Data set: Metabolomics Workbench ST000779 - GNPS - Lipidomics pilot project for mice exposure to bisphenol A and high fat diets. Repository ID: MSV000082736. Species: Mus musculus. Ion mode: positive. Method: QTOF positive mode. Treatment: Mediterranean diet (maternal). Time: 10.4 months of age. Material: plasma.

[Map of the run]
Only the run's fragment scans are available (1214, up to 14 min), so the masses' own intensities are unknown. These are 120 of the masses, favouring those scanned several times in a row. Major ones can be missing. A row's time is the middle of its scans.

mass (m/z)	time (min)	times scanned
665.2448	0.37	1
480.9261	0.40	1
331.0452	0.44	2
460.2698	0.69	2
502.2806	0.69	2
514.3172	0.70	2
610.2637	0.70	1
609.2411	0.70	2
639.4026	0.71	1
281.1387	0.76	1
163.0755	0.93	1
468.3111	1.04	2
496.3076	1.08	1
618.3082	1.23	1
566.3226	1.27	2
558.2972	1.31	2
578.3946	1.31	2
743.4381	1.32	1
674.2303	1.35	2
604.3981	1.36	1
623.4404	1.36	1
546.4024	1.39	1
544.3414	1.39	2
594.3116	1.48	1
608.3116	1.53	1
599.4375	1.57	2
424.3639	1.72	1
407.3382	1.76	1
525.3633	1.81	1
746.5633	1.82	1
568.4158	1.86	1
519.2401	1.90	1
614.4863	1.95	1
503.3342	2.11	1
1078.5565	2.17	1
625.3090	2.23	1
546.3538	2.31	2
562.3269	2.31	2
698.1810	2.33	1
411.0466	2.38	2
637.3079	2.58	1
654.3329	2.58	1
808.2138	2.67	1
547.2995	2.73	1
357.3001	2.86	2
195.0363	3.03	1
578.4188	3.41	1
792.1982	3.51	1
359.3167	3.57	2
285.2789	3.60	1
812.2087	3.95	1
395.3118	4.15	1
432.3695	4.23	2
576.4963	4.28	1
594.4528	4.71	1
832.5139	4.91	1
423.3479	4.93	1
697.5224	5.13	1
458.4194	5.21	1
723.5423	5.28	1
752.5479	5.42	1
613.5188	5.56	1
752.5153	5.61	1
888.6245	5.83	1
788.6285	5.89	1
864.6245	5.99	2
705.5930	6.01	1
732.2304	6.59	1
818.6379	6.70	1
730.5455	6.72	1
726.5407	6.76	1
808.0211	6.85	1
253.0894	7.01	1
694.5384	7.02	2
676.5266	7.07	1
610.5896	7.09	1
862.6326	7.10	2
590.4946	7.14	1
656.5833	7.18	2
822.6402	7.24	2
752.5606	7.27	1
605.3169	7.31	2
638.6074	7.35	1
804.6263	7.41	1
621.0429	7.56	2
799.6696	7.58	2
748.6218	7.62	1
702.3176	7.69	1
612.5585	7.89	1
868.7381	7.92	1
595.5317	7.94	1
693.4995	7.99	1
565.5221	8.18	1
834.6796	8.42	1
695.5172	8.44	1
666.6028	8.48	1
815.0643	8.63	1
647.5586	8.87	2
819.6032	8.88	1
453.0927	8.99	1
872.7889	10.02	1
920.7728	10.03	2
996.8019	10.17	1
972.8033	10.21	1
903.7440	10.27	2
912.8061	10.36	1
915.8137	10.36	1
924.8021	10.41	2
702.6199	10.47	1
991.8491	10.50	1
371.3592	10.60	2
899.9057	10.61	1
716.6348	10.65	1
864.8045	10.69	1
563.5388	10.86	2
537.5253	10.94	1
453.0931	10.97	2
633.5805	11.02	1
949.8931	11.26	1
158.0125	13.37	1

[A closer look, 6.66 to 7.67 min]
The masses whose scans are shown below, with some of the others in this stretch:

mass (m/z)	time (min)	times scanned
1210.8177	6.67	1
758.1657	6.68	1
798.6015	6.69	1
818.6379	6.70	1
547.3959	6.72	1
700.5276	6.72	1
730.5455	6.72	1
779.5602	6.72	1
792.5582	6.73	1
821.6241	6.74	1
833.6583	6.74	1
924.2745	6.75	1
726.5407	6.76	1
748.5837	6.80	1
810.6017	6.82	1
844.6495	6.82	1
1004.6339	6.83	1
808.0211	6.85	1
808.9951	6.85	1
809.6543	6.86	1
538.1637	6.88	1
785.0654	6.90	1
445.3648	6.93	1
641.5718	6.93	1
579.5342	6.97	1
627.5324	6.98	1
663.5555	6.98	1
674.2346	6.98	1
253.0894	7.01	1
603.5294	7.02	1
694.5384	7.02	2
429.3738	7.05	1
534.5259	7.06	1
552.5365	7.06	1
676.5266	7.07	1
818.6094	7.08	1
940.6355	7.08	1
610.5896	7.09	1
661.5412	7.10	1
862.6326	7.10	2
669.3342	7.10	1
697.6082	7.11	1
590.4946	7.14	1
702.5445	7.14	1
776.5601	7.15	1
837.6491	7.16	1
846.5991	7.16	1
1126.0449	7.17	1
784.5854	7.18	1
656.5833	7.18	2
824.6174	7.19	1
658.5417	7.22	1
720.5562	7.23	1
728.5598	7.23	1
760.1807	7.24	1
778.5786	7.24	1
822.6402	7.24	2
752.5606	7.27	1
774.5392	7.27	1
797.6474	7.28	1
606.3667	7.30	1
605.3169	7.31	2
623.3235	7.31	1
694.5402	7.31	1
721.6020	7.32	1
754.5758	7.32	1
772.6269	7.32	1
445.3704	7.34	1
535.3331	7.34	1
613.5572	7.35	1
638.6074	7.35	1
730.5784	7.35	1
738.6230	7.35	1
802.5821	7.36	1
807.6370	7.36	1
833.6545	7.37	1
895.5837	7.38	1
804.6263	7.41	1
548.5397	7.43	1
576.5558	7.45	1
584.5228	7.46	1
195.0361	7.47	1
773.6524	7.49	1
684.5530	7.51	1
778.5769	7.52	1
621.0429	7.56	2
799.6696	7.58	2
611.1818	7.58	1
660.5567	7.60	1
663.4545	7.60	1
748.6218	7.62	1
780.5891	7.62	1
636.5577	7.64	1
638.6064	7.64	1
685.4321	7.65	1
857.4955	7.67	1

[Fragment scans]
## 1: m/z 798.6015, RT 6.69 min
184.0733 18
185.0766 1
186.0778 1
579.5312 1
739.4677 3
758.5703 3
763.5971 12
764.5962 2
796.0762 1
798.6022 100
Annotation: Composition C45H85NO8P+; not identified further. Likely class: Glycerophospholipids.
Assigned peaks: 184.0733: C5H15NO4P+; 758.5703: C42H81NO8P+ loss of C3H4; 798.6022: precursor

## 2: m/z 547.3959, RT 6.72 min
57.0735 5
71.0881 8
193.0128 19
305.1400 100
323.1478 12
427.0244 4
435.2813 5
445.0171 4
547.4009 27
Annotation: Ion C33H55O6+, likely [M+H]+ of C33H54O6; structure open. Likely class: Benzene and substituted derivatives.
Assigned peaks: 193.0128: C9H5O5+; 305.1400: C17H21O5+; 323.1478: C17H23O6+; 547.4009: precursor

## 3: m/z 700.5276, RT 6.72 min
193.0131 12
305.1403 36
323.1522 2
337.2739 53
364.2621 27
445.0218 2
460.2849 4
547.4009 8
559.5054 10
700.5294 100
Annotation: Tentatively the lipid PE O-34:3 (C39H74NO7P, [M+H]+).
Assigned peaks: 337.2739: C21H37O3+; 364.2621: C18H39NO4P+; 460.2849: C23H43NO6P+; 700.5294: precursor

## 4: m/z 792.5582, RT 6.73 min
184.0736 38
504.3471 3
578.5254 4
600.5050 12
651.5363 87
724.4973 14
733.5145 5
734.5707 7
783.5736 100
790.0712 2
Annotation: Ion formula probably C45H79NO8P+. A better scan would help confirm this.
Assigned peaks: 184.0736: C5H15NO4P+; 578.5254: C33H73NO4P+; 651.5363: C43H71O4+; 733.5145: C43H74O7P+ loss of C2H5NO

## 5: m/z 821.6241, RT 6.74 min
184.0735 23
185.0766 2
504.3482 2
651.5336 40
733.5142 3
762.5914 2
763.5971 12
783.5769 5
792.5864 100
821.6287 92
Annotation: Ion formula probably C48H87NO7P+. What was isolated is the M+1 isotope of that ion.

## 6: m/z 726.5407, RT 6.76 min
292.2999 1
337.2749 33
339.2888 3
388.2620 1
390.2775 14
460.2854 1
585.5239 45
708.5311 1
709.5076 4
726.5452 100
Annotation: Composition C41H77NO7P+; not identified further. Likely class: Glycerophospholipids.
Assigned peaks: 337.2749: C21H37O3+; 339.2888: C21H39O3+; 390.2775: C20H41NO4P+; 585.5239: C39H69O3+; 726.5452: precursor

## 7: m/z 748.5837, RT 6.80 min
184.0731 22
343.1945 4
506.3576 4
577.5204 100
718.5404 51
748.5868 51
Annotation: Tentatively the lipid PC 33:0 (C41H83NO8P, [M]+).
Assigned peaks: 184.0731: C5H15NO4P+; 577.5204: C37H69O4+; 718.5404: C39H77NO8P+ loss of C2H6; 748.5868: precursor

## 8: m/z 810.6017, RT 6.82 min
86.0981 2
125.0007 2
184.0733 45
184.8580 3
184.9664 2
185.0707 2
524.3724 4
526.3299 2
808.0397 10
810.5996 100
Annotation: PC 38:4, C46H84NO8P, [M+H]+; phosphatidylcholine by its class-specific fragments. Sum composition; the individual chains are not resolved.
Assigned peaks: 184.0733: C5H15NO4P+; 524.3724: C26H55NO7P+; 810.5996: precursor

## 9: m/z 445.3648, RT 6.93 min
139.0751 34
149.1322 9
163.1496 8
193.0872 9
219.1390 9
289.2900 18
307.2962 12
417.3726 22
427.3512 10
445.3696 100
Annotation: Composition C29H49O3+; not identified further.
Assigned peaks: 139.0751: C8H11O2+; 149.1322: C11H17+; 193.0872: C11H13O3+; 219.1390: C14H19O2+; 289.2900: C21H37+; 417.3726: C28H49O2+ loss of CO; 445.3696: precursor

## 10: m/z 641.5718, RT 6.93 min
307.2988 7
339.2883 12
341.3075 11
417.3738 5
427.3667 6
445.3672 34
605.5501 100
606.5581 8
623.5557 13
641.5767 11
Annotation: Ion formula probably C39H77O6+.
Assigned peaks: 307.2988: C21H39O+; 339.2883: C21H39O3+; 341.3075: C21H41O3+; 605.5501: C39H73O4+ loss of 2 H2O; 641.5767: precursor

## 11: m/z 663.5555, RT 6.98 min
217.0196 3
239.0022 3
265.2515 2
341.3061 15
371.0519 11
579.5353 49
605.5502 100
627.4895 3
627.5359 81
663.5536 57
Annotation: Ion formula probably C39H76NaO6+.
Assigned peaks: 341.3061: C21H41O3+; 663.5536: precursor

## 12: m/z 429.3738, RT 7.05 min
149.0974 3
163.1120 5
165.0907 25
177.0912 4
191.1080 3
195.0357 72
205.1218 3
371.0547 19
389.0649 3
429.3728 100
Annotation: Composition C29H49O2+; not identified further. A better scan would help confirm this.

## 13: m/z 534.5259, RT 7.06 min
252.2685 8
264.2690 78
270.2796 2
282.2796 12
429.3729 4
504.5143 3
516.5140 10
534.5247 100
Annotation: Composition C35H68NO2+; not identified further. Likely class: Sphingolipids.
Assigned peaks: 252.2685: C17H34N+; 264.2690: C18H34N+; 282.2796: C18H36NO+; 516.5140: C35H66NO+ loss of H2O; 534.5247: precursor

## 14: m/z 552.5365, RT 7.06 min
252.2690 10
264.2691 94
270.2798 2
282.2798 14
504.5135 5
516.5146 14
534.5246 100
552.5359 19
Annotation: Cer 18:1;O2/17:0, C35H69NO3, [M+H]+; ceramide by its class-specific fragments.
Assigned peaks: 252.2690: C17H34N+; 264.2691: C18H34N+; 282.2798: C18H36NO+; 504.5135: C34H66NO+ loss of CH4O2; 516.5146: C35H66NO+ loss of 2 H2O; 534.5246: C35H68NO2+ loss of H2O; 552.5359: precursor

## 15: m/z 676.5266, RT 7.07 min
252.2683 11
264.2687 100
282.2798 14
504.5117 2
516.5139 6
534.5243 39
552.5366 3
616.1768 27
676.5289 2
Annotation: Formula candidates: C37H75NO7P+ 0.57; C39H70N3O6+ 0.23. Top candidate: [M+H]+ of C37H74NO7P. If C37H75NO7P+: peaks explained: 534.5243 C35H68NO2+, 516.5139 C35H66NO+, 282.2798 C18H36NO+, 264.2687 C18H34N+, 252.2683 C17H34N+.

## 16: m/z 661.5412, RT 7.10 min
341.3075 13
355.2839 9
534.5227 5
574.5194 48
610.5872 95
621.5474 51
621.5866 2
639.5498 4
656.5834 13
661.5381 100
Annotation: Likely inorganic or metal-containing ion.

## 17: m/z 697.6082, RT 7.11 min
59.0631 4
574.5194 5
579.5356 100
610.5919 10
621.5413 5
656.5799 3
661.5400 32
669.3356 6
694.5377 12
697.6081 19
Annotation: Likely inorganic or metal-containing ion.

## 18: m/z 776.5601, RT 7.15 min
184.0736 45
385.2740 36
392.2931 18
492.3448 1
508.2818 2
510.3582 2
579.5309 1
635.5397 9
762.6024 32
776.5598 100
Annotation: Composition C45H79NO7P+; not identified further. Likely class: Glycerophospholipids.
Assigned peaks: 184.0736: C5H15NO4P+; 392.2931: C20H43NO4P+; 508.2818: C27H43NO6P+; 776.5598: precursor

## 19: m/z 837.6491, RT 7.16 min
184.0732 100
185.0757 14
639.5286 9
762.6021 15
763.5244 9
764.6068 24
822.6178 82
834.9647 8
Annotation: Probably PC O-40:6, C48H86NO7P, as [M+NH4]+.

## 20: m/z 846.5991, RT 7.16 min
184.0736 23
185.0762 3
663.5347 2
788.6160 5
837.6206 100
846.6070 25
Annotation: Ion formula probably C47H86NNaO8P+. Another ion of the same compound would help confirm this. Much of the strong signal is not assigned to this ion.

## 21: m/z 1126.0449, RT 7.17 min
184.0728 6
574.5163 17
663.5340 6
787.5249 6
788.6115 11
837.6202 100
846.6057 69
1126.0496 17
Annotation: Ion formula probably C70H138N2NaO6+. Another ion of the same compound would help confirm this. Much of the strong signal is not assigned to this ion.

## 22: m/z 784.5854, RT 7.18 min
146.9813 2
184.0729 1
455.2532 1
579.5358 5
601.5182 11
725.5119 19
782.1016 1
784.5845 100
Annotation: Ion formula probably C42H84NNaO8P+. Likely class: Glycerophospholipids.
Assigned peaks: 146.9813: C2H5NaO4P+; 725.5119: C39H75NaO8P+ loss of C3H9N; 784.5845: precursor

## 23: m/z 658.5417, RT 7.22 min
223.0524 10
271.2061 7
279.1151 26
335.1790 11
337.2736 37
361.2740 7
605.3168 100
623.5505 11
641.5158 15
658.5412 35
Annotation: Lipid: DG 18:2_20:4 (C41H68O5, [M+NH4]+).
Assigned peaks: 271.2061: C19H27O+; 337.2736: C21H37O3+; 361.2740: C23H37O3+; 641.5158: C41H69O5+ loss of NH3; 658.5412: precursor

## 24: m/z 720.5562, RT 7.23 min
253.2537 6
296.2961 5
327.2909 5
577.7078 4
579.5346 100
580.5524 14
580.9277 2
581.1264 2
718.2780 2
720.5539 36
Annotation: phosphatidylethanolamine; PE 34:0; C39H78NO8P; [M+H]+. Only the total of carbons and double bonds is known.
Assigned peaks: 253.2537: C17H33O+; 296.2961: C19H38NO+; 327.2909: C20H39O3+; 579.5346: C37H71O4+; 720.5539: precursor

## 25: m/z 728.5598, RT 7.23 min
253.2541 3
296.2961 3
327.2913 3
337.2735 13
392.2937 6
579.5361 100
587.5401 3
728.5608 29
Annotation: Composition C41H79NO7P+; not identified further. Likely class: Glycerophospholipids.
Assigned peaks: 337.2735: C21H37O3+; 579.5361: C37H71O4+; 728.5608: precursor

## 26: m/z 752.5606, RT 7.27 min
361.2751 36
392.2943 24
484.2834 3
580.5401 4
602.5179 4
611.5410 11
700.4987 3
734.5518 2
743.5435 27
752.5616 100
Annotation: Composition C43H79NO7P+; not identified further. Likely class: Glycerophospholipids.
Assigned peaks: 361.2751: C23H37O3+; 484.2834: C25H43NO6P+; 602.5179: C38H68NO4+; 611.5410: C41H71O3+; 734.5518: C43H77NO6P+ loss of H2O; 752.5616: precursor

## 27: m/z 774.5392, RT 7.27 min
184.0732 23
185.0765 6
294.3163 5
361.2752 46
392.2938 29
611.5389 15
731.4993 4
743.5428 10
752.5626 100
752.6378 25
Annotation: Composition C43H78NNaO7P+; not identified further. Another ion of the same compound would help confirm this.

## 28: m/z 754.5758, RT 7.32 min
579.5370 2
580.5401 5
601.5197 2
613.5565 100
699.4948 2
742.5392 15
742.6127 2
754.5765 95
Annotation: Composition C43H81NO7P+; not identified further. Likely class: Glycerophospholipids.
Assigned peaks: 613.5565: C41H73O3+; 754.5765: precursor

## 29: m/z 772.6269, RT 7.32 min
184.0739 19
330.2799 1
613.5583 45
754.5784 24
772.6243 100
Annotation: Probably PC O-36:2, C44H86NO7P, as [M+H]+.
Assigned peaks: 184.0739: C5H15NO4P+; 613.5583: C41H73O3+; 772.6243: precursor

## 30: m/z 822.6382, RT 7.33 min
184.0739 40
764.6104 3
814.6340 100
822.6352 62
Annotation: Ion formula probably C48H89NO7P+.

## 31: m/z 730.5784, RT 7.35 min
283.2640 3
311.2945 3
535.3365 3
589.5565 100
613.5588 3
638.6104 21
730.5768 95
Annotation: Tentatively the lipid LPE 36:2 (C41H80NO7P, [M+H]+).
Assigned peaks: 589.5565: C39H73O3+; 638.6104: C40H80NO4+ loss of CHO3P; 730.5768: precursor

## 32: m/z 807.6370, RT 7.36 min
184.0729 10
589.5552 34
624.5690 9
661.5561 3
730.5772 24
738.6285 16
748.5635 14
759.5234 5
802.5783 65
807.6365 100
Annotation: Ion formula probably C45H89N2NaO6P+. Likely class: Sphingolipids.
Assigned peaks: 624.5690: C40H75NNaO2+; 748.5635: C42H80NNaO6P+ loss of C3H9N; 807.6365: precursor

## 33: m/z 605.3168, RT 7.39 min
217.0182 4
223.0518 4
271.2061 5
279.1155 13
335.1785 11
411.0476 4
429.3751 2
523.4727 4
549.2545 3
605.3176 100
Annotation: Formula C33H50O6P2, ion [M+H]+. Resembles Bis (2,4-di-tert-butylphenyl) pentaerythritol diphosphite (c1cc(C(C)(C)C)cc(C(C)(C)C)c1OP1OCC2(CO1)COP(Oc1ccc(C(C)(C)C)cc1C(C)(C)C)OC2) but not peak for peak; possibly an isomer.
Assigned peaks: 223.0518: C11H12O3P+; 271.2061: C19H27O+; 279.1155: C15H20O3P+; 335.1785: C19H28O3P+; 605.3176: precursor

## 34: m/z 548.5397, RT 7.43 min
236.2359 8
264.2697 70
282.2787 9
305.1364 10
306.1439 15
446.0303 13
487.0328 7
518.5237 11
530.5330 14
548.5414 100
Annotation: The fragments point to ceramide: Cer 18:1;O2/18:0, C36H71NO3, [M+H-H2O]+.
Assigned peaks: 264.2697: C18H34N+; 282.2787: C18H36NO+; 530.5330: C36H68NO+ loss of H2O; 548.5414: precursor

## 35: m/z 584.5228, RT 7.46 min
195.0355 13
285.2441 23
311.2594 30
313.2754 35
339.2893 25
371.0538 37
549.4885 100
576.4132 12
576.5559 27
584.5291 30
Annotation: [M+NH4]+ of DG 32:1, C35H66O5 (rule-based lipid annotation). Sum composition; the individual chains are not resolved.
Assigned peaks: 285.2441: C17H33O3+; 311.2594: C19H35O3+; 313.2754: C19H37O3+; 339.2893: C21H39O3+; 549.4885: C35H65O4+ loss of H2O + NH3; 584.5291: precursor

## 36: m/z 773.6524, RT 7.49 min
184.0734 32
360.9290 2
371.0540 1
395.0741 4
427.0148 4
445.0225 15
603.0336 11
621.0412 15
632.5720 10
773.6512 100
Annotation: SM 39:1;O2, C44H89N2O6P, [M+H]+; sphingomyelin by its class-specific fragments.
Assigned peaks: 184.0734: C5H15NO4P+; 773.6512: precursor

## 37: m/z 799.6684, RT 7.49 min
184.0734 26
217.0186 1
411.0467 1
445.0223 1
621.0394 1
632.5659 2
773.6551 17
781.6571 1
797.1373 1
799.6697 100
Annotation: [M+H]+ of SM 41:2;O2, C46H91N2O6P (rule-based lipid annotation).
Assigned peaks: 184.0734: C5H15NO4P+; 773.6551: C44H90N2O6P+ loss of C2H2; 799.6697: precursor

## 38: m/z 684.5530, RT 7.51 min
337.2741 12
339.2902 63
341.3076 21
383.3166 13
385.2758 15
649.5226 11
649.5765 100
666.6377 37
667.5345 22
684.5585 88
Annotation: Ion formula probably C43H74NO5+. A better scan would help confirm this.
Assigned peaks: 337.2741: C21H37O3+; 339.2902: C21H39O3+; 383.3166: C23H43O4+; 385.2758: C25H37O3+; 649.5226: C43H69O4+ loss of H2O + NH3; 667.5345: C43H71O5+ loss of NH3; 684.5585: precursor

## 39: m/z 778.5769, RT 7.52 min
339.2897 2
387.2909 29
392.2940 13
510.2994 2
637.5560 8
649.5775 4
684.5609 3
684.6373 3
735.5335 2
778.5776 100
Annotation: Tentatively the lipid PE O-40:6 (C45H80NO7P, [M+H]+).
Assigned peaks: 339.2897: C21H39O3+; 387.2909: C25H39O3+; 510.2994: C27H45NO6P+; 637.5560: C43H73O3+; 735.5335: C43H76O7P+ loss of C2H5N; 778.5776: precursor

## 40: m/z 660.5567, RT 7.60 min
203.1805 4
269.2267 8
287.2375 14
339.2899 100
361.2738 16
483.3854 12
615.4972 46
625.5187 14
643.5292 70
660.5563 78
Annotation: Lipid: DG 18:1_20:4 (C41H70O5, [M+NH4]+).
Assigned peaks: 203.1805: C15H23+; 269.2267: C20H29+; 287.2375: C20H31O+; 339.2899: C21H39O3+; 361.2738: C23H37O3+; 615.4972: C39H67O5+ loss of C2H7N; 625.5187: C41H69O4+ loss of H2O + NH3; 643.5292: C41H71O5+ loss of NH3; 660.5563: precursor

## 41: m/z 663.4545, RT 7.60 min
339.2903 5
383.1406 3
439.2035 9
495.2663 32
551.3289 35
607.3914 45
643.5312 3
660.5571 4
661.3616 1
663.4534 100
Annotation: Putatively Tris(2,4-di-tert-butylphenyl)phosphate (C42H63O4P, [M+H]+): c1cc(C(C)(C)C)cc(C(C)(C)C)c1OP(=O)(Oc1ccc(C(C)(C)C)cc1C(C)(C)C)Oc1ccc(C(C)(C)C)cc1C(C)(C)C. Belongs to Organic acids and derivatives / Organic phosphoric acids and derivatives.
Assigned peaks: 383.1406: C22H24O4P+; 439.2035: C26H32O4P+; 495.2663: C30H40O4P+; 551.3289: C34H48O4P+; 607.3914: C38H56O4P+ loss of C4H8; 663.4534: precursor

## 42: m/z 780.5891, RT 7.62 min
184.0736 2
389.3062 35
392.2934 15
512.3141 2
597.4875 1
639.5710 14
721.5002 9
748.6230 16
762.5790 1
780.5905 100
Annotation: Composition C45H83NO7P+; not identified further. Likely class: Glycerophospholipids.
Assigned peaks: 184.0736: C5H15NO4P+; 389.3062: C25H41O3+; 512.3141: C27H47NO6P+; 639.5710: C43H75O3+; 780.5905: precursor

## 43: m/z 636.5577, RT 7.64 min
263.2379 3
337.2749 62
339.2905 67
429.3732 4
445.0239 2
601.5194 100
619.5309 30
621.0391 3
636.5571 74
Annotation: DG 18:1_18:2, C39H70O5, [M+NH4]+; diacylglycerol by its class-specific fragments. Double-bond positions are not determined.
Assigned peaks: 337.2749: C21H37O3+; 339.2905: C21H39O3+; 601.5194: C39H69O4+ loss of H2O + NH3; 619.5309: C39H71O5+ loss of NH3; 636.5571: precursor

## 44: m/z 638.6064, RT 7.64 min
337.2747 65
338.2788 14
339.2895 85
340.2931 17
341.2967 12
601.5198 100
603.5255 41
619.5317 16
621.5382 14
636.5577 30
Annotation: Ion formula probably C40H80NO4+. Much of the strong signal is not assigned to this ion.

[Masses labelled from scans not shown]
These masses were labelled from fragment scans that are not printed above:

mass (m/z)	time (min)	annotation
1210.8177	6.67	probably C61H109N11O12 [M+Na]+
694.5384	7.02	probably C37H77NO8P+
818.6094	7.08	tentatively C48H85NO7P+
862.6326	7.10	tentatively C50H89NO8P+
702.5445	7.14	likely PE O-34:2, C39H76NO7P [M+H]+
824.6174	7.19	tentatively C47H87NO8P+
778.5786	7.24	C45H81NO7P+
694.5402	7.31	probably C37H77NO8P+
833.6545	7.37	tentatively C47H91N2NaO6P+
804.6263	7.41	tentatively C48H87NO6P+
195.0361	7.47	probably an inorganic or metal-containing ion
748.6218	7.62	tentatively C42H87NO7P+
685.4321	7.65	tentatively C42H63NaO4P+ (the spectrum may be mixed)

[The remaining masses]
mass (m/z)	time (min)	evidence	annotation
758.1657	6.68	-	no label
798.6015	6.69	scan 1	C45H85NO8P+
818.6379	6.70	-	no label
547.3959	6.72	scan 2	probably C33H54O6 [M+H]+
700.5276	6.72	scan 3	tentatively PE O-34:3, C39H74NO7P [M+H]+
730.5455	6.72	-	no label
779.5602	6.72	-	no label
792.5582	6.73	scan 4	tentatively C45H79NO8P+
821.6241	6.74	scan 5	perhaps an isotope peak of C48H87NO7P+
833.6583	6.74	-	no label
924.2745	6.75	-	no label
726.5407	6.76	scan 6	C41H77NO7P+
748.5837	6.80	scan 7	tentatively PC 33:0, C41H83NO8P [M]+
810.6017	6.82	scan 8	PC 38:4, C46H84NO8P [M+H]+
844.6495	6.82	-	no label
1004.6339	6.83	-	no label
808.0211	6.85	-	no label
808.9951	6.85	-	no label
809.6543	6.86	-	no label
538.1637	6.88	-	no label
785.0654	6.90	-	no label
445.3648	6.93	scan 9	C29H49O3+
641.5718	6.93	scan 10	tentatively C39H77O6+
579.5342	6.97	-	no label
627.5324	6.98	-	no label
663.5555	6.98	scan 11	tentatively C39H76NaO6+
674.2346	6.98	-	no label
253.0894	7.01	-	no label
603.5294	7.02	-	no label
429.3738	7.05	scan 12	probably C29H49O2+
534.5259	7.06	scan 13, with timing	probably [M+H-H2O]+ of the molecule that gives 552.5365 (Cer 18:1;O2/17:0)
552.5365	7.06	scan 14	Cer 18:1;O2/17:0, C35H69NO3 [M+H]+
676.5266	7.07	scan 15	no label
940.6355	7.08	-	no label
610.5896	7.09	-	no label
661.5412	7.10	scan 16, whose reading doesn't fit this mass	no label
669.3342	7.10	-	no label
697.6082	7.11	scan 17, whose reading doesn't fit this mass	no label
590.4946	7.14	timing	probably [M+K]+ of the molecule that gives 552.5365 (Cer 18:1;O2/17:0)
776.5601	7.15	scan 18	C45H79NO7P+
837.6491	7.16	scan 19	likely PC O-40:6, C48H86NO7P [M+NH4]+
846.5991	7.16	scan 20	tentatively C47H86NNaO8P+ (the spectrum may be mixed)
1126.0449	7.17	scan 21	tentatively C70H138N2NaO6+ (the spectrum may be mixed)
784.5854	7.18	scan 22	tentatively C42H84NNaO8P+
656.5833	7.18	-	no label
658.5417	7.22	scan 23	DG 18:2_20:4, C41H68O5 [M+NH4]+
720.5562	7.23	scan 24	PE 34:0, C39H78NO8P [M+H]+
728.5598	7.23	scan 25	C41H79NO7P+
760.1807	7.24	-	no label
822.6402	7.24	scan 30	tentatively C48H89NO7P+
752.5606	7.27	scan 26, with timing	C43H79NO7P+, though it may just be [M+Na]+ of the molecule that gives 730.5784 (tentatively LPE 36:2)
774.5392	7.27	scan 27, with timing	probably C43H78NNaO7P+, though it may just be [M+2Na-H]+ of the molecule that gives 730.5784 (tentatively LPE 36:2)
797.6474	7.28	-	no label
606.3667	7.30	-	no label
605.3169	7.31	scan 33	tentatively Bis (2,4-di-tert-butylphenyl) pentaerythritol diphosphite or an isomer, C33H50O6P2 [M+H]+, usually a lab contaminant
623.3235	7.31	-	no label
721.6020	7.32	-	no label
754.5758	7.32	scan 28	C43H81NO7P+
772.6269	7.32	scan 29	likely PC O-36:2, C44H86NO7P [M+H]+
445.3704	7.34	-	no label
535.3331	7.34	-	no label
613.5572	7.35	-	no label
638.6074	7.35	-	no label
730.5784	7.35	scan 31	tentatively LPE 36:2, C41H80NO7P [M+H]+
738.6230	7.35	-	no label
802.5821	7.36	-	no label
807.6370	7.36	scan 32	tentatively C45H89N2NaO6P+
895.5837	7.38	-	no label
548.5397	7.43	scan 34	Cer 18:1;O2/18:0, C36H71NO3 [M+H-H2O]+
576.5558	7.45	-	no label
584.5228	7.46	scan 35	DG 32:1, C35H66O5 [M+NH4]+
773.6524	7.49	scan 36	SM 39:1;O2, C44H89N2O6P [M+H]+
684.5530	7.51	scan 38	tentatively C43H74NO5+
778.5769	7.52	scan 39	tentatively PE O-40:6, C45H80NO7P [M+H]+
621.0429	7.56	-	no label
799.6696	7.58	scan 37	SM 41:2;O2, C46H91N2O6P [M+H]+
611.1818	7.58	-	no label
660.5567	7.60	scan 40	DG 18:1_20:4, C41H70O5 [M+NH4]+
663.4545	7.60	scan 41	putatively Tris(2,4-di-tert-butylphenyl)phosphate, C42H63O4P [M+H]+, usually a lab contaminant
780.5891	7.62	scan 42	C45H83NO7P+
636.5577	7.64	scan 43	DG 18:1_18:2, C39H70O5 [M+NH4]+
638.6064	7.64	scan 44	tentatively C40H80NO4+ (the spectrum may be mixed)
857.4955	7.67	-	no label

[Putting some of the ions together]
- At 7.06 min, 3 masses probably come from one molecule, Cer 18:1;O2/17:0 (C35H69NO3): 552.5365 [M+H]+, 590.4946 [M+K]+ and 534.5259 [M+H-H2O]+.